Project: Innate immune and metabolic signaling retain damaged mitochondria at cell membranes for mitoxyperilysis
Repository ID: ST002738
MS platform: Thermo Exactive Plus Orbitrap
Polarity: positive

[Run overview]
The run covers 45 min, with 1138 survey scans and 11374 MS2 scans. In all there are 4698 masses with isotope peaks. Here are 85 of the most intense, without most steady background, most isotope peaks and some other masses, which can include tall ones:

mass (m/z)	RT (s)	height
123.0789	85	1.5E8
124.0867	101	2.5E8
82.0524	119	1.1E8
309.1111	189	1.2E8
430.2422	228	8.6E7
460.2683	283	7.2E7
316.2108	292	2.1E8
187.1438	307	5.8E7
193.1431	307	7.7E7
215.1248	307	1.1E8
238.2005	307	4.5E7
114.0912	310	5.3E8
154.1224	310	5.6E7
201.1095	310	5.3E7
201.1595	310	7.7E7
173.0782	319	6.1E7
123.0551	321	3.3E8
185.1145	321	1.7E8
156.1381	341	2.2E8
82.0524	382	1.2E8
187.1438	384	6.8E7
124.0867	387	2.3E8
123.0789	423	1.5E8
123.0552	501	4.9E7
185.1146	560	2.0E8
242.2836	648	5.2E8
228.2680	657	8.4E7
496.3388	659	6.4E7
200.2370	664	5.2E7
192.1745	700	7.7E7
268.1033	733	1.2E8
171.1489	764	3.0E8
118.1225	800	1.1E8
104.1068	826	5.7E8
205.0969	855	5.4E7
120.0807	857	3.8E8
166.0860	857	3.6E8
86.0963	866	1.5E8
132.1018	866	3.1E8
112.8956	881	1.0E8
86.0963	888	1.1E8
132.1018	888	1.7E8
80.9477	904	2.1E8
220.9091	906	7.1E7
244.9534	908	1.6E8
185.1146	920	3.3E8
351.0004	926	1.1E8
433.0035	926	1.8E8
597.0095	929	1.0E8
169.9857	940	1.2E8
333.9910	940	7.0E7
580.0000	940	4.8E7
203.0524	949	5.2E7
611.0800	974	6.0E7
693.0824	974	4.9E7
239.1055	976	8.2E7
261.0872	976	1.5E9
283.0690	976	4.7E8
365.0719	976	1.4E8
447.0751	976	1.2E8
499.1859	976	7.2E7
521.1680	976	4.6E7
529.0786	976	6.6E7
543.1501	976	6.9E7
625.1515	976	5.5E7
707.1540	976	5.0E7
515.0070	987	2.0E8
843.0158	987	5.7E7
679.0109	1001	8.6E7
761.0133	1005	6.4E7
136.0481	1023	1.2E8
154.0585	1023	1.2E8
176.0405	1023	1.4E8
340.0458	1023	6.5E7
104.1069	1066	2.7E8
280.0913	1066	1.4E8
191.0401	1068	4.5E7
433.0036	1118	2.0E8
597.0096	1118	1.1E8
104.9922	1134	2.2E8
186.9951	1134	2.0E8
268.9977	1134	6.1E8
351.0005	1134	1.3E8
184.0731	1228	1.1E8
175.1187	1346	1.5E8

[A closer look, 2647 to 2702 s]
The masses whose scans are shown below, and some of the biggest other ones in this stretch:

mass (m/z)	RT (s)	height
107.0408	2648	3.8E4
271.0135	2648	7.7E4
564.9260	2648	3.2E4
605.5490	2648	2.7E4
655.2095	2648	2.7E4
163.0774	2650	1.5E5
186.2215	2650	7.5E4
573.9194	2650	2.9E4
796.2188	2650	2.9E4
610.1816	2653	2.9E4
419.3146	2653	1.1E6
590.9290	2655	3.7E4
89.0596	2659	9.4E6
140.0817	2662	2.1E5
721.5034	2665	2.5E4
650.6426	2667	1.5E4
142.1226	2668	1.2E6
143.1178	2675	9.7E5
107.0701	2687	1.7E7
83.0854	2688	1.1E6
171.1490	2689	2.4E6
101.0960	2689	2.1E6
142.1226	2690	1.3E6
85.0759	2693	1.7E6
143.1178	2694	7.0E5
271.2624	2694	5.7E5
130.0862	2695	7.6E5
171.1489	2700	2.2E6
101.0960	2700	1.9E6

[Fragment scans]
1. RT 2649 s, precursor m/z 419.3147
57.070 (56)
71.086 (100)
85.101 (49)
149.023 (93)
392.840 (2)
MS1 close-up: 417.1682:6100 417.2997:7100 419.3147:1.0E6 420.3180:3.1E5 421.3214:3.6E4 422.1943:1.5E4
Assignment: Formula only (level 4): ion C26H43O4+; adduct uncertain.
Fragment ions: 57.070 C4H9+; 71.086 C5H11+; 85.101 C6H13+; 149.023 C8H5O3+

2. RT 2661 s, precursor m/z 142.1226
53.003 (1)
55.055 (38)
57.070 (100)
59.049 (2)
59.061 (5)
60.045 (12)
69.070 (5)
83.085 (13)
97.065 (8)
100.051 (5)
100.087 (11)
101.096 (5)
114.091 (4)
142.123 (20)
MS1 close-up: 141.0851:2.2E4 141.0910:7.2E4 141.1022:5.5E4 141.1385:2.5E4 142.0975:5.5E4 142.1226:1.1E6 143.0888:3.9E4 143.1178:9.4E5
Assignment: Ion formula probably C8H16NO+. Confidence 0.80.
Fragment ions: 55.055 C4H7+ (loss of C4H9NO); 57.070 C4H9+ (loss of C4H7NO); 60.045 C2H6NO+ (loss of C6H10); 69.070 C5H9+ (loss of C3H7NO); 83.085 C6H11+ (loss of C2H5NO); 97.065 C6H9O+ (loss of C2H7N); 101.096 C6H13O+ (loss of C2H3N); 142.123 C8H16NO+ precursor

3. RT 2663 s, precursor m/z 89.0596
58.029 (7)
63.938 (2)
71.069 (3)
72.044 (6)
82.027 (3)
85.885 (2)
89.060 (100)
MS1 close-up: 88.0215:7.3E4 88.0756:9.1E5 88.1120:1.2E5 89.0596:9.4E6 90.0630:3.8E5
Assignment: Ion formula probably C4H9O2+. May be an in-source fragment.

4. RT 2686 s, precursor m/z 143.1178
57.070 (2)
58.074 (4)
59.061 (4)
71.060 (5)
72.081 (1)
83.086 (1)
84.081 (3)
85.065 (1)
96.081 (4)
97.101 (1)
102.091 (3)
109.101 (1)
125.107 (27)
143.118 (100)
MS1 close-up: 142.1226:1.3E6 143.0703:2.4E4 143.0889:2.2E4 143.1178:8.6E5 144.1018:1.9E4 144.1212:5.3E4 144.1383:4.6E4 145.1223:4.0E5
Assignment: Composition C7H15N2O+; not identified further. Confidence 0.92.
Fragment ions: 57.070 C4H9+ (loss of C3H6N2O); 59.061 C2H7N2+ (loss of C5H8O); 71.060 C3H7N2+ (loss of C4H8O); 84.081 C5H10N+ (loss of C2H5NO); 96.081 C6H10N+ (loss of CH5NO); 102.091 C5H12NO+ (loss of C2H3N); 125.107 C7H13N2+ (loss of H2O); 143.118 C7H15N2O+ precursor

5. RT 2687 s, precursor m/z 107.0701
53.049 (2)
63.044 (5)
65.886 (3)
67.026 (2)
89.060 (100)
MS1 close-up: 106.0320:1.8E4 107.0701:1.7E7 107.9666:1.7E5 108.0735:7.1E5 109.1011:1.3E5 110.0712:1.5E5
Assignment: Composition C4H11O3+; not identified further. Confidence 1.00.
Chance of each structure for C4H10O3 [M+H]+: Diethylene glycol, OCCOCCO (0.11); 1,2,4-Butanetriol, OCCC(O)CO (0.10); 3-methoxypropane-1,2-diol, COCC(O)CO (0.05); 1-Deoxy-threitol, CC(O)C(O)CO (0.04); other (0.70)
Fragment ions: 63.044 C2H7O2+ (loss of C2H4O); 89.060 C4H9O2+ (loss of H2O)

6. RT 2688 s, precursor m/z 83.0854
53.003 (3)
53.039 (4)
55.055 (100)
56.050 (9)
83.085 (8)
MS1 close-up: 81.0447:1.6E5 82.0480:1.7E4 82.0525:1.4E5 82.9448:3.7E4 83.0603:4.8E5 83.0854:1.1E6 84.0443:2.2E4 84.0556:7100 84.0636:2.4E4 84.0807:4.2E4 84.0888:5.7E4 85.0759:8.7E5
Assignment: Composition C6H11+; not identified further. Confidence 0.99.
Fragment ions: 55.055 C4H7+ (loss of C2H4); 83.085 C6H11+ precursor

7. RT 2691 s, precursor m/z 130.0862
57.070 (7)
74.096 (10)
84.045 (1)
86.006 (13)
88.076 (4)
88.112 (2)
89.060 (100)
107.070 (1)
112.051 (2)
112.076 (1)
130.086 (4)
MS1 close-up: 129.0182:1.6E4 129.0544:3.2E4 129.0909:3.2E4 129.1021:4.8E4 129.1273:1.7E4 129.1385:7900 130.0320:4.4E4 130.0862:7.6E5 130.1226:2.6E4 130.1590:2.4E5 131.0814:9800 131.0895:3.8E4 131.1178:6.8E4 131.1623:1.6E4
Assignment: Composition C6H12NO2+; not identified further. Confidence 0.98.
Fragment ions: 57.070 C4H9+ (loss of C2H3NO2); 74.096 C4H12N+ (loss of C2O2); 89.060 C4H9O2+ (loss of C2H3N); 130.086 C6H12NO2+ precursor

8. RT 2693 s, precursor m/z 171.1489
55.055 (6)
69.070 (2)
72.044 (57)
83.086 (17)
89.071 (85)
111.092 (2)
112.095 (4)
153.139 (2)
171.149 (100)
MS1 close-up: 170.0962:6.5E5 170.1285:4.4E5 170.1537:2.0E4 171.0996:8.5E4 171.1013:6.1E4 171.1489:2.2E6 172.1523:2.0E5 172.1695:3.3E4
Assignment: C9H19N2O+; most likely C9H18N2O as [M+H]+. No structure assigned. Confidence 0.91.
Chance of each structure for C9H18N2O [M+H]+: 3-Cyclohexyl-1,1-dimethylurea, CN(C)C(=O)NC1CCCCC1 (0.28); other (0.72)
Fragment ions: 55.055 C4H7+; 72.044 C3H6NO+ (loss of C6H13N); 83.086 C6H11+ (loss of C3H8N2O); 89.071 C3H9N2O+ (loss of C6H10); 171.149 C9H19N2O+ precursor

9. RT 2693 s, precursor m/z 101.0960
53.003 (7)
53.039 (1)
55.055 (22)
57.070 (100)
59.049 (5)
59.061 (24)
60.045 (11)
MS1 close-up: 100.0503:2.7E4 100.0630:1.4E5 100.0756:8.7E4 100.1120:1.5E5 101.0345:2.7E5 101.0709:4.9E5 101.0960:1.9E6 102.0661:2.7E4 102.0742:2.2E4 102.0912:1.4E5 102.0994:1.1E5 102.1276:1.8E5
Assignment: C6H13O+; most likely C6H12O as [M+H]+. No structure assigned. Confidence 0.91. Class: Organooxygen compounds.
Chance of each structure: n-Butyl vinyl ether, C=COCCCC as [M+H]+ (0.16); 2-Butoxyethanol, CCCCOCCO as [M+H-H2O]+ (0.04); 1-ethenoxy-2-methylpropane, C=COCC(C)C as [M+H]+ (0.04); 3-methylpentanal, CCC(C)CC=O as [M+H]+ (0.03); 3,3-Dimethylbutyraldehyde, CC(C)(C)CC=O as [M+H]+ (0.03); other (0.70)
Fragment ions: 55.055 C4H7+ (loss of C2H6O); 57.070 C4H9+ (loss of C2H4O); 59.049 C3H7O+ (loss of C3H6)

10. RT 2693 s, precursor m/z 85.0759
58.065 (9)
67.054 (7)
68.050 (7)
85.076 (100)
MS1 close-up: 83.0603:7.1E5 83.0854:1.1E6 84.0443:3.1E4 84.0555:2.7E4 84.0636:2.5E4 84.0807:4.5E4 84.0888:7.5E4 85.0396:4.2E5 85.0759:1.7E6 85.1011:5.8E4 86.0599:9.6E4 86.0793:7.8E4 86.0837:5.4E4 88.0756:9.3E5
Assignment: Composition C4H9N2+; not identified further. Confidence 1.00.
Fragment ions: 58.065 C3H8N+ (loss of HCN); 68.050 C4H6N+ (loss of NH3); 85.076 C4H9N2+ precursor

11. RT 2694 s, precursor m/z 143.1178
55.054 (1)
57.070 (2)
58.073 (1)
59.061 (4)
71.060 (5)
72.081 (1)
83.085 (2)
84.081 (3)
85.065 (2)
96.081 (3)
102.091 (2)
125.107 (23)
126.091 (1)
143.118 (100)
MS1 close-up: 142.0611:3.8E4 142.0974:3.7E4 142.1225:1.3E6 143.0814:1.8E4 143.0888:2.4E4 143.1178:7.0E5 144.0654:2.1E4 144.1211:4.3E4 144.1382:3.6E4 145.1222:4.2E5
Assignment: Composition C7H15N2O+; not identified further. Confidence 0.92.
Fragment ions: 55.054 C4H7+ (loss of C3H8N2O); 57.070 C4H9+ (loss of C3H6N2O); 59.061 C2H7N2+ (loss of C5H8O); 71.060 C3H7N2+ (loss of C4H8O); 83.085 C6H11+ (loss of CH4N2O); 84.081 C5H10N+ (loss of C2H5NO); 85.065 C5H9O+ (loss of C2H6N2); 96.081 C6H10N+ (loss of CH5NO); 102.091 C5H12NO+ (loss of C2H3N); 125.107 C7H13N2+ (loss of H2O); 143.118 C7H15N2O+ precursor

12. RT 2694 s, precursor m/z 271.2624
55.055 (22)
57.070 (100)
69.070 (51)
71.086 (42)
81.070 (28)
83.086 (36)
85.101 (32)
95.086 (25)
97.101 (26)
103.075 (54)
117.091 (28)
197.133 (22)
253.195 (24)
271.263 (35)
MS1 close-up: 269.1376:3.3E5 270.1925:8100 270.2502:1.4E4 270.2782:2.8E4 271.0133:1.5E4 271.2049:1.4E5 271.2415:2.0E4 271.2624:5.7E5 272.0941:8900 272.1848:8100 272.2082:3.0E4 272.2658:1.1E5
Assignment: C17H35O2+; most likely C17H34O2 as [M+H]+. No structure assigned. Confidence 0.95. Class: Fatty Acyls.
Chance of each structure for C17H34O2 [M+H]+: Methyl hexadecanoate, CCCCCCCCCCCCCCCC(=O)OC (0.18); other (0.82)
Fragment ions: 55.055 C4H7+; 57.070 C4H9+; 69.070 C5H9+; 71.086 C5H11+; 81.070 C6H9+; 83.086 C6H11+; 85.101 C6H13+; 95.086 C7H11+; 97.101 C7H13+; 103.075 C5H11O2+; 117.091 C6H13O2+; 271.263 C17H35O2+ precursor

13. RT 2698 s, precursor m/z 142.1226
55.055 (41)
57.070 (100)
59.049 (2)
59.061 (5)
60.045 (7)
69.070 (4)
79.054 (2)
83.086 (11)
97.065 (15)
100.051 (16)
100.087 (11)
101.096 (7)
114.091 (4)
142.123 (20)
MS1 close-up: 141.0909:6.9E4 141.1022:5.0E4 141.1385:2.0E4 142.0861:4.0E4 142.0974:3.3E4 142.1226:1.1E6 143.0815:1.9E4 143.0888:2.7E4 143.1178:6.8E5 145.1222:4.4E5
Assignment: Composition C8H16NO+; not identified further. Confidence 0.96.
Fragment ions: 55.055 C4H7+ (loss of C4H9NO); 57.070 C4H9+ (loss of C4H7NO); 60.045 C2H6NO+ (loss of C6H10); 83.086 C6H11+ (loss of C2H5NO); 97.065 C6H9O+ (loss of C2H7N); 101.096 C6H13O+ (loss of C2H3N); 114.091 C6H12NO+ (loss of C2H4); 142.123 C8H16NO+ precursor

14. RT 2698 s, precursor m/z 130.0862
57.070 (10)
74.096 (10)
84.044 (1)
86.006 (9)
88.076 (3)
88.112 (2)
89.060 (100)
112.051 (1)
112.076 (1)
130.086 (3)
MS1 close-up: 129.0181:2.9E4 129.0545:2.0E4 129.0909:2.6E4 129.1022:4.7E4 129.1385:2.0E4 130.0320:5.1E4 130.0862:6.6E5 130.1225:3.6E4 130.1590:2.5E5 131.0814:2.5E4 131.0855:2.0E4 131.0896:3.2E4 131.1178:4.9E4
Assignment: Composition C6H12NO2+; not identified further. Confidence 0.98.
Fragment ions: 57.070 C4H9+ (loss of C2H3NO2); 74.096 C4H12N+ (loss of C2O2); 89.060 C4H9O2+ (loss of C2H3N); 130.086 C6H12NO2+ precursor

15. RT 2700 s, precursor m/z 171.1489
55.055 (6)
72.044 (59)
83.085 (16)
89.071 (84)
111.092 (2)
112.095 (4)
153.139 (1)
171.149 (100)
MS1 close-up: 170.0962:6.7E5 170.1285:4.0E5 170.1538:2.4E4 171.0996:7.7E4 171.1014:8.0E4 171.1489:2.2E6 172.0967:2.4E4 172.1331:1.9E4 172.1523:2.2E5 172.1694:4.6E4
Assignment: C9H19N2O+; most likely C9H18N2O as [M+H]+. No structure assigned. Confidence 0.91.
Chance of each structure for C9H18N2O [M+H]+: 3-Cyclohexyl-1,1-dimethylurea, CN(C)C(=O)NC1CCCCC1 (0.28); other (0.72)
Fragment ions: 55.055 C4H7+; 72.044 C3H6NO+ (loss of C6H13N); 83.085 C6H11+ (loss of C3H8N2O); 89.071 C3H9N2O+ (loss of C6H10); 171.149 C9H19N2O+ precursor

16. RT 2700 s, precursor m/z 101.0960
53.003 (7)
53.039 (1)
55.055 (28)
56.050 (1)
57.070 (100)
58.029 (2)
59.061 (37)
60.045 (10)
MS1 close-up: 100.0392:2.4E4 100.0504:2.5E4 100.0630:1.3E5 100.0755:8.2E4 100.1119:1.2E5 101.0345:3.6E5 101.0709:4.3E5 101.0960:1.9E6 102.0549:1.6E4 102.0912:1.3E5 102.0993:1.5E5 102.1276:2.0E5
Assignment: C6H13O+; most likely C6H12O as [M+H]+. No structure assigned. Confidence 0.91. Class: Organooxygen compounds.
Chance of each structure: n-Butyl vinyl ether, C=COCCCC as [M+H]+ (0.16); 2-Butoxyethanol, CCCCOCCO as [M+H-H2O]+ (0.04); 1-ethenoxy-2-methylpropane, C=COCC(C)C as [M+H]+ (0.04); 3-methylpentanal, CCC(C)CC=O as [M+H]+ (0.03); 3,3-Dimethylbutyraldehyde, CC(C)(C)CC=O as [M+H]+ (0.03); other (0.70)
Fragment ions: 55.055 C4H7+ (loss of C2H6O); 57.070 C4H9+ (loss of C2H4O)

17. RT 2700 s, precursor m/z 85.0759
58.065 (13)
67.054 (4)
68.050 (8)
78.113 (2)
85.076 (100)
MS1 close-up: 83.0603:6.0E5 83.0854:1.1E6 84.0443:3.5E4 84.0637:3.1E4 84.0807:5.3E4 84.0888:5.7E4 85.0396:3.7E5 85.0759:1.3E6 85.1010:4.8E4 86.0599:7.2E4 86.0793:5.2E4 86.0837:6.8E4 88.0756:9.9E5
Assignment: Composition C4H9N2+; not identified further. Confidence 1.00.
Chance of each structure for C4H8N2 [M+H]+: 4-aminobutanenitrile, N#CCCCN (0.06); 2-methylpropane-1,3-diimine, CC(C=N)C=N (0.04); other (0.90)
Fragment ions: 58.065 C3H8N+ (loss of HCN); 68.050 C4H6N+ (loss of NH3); 85.076 C4H9N2+ precursor

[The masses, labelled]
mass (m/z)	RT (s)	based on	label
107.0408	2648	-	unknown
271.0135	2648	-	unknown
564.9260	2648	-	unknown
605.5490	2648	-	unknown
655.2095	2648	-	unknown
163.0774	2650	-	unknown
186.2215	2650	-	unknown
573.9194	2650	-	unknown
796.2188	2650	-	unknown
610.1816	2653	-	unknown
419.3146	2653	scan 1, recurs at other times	C26H43O4+ (perhaps background, or a peak's tail)
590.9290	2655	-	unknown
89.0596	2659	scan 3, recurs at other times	tentatively C4H9O2+ (perhaps background, or a peak's tail)
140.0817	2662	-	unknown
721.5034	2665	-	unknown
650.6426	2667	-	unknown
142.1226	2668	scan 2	tentatively C8H16NO+
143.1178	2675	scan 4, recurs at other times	C7H15N2O+ (perhaps background, or a peak's tail)
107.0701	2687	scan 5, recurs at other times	C4H11O3+ (perhaps background, or a peak's tail)
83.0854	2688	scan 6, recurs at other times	C6H11+ (perhaps background, or a peak's tail)
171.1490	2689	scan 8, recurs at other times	probably C9H18N2O [M+H]+ (perhaps background, or a peak's tail)
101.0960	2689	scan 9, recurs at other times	probably C6H12O [M+H]+ (perhaps background, or a peak's tail)
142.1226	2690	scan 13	C8H16NO+
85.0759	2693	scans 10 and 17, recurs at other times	C4H9N2+ (perhaps background, or a peak's tail)
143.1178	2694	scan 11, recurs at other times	C7H15N2O+ (perhaps background, or a peak's tail)
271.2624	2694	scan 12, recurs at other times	probably C17H34O2 [M+H]+ (perhaps background, or a peak's tail)
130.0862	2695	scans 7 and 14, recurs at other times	C6H12NO2+ (perhaps background, or a peak's tail)
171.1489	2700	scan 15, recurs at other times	probably C9H18N2O [M+H]+ (perhaps background, or a peak's tail)
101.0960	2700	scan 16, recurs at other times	probably C6H12O [M+H]+ (perhaps background, or a peak's tail)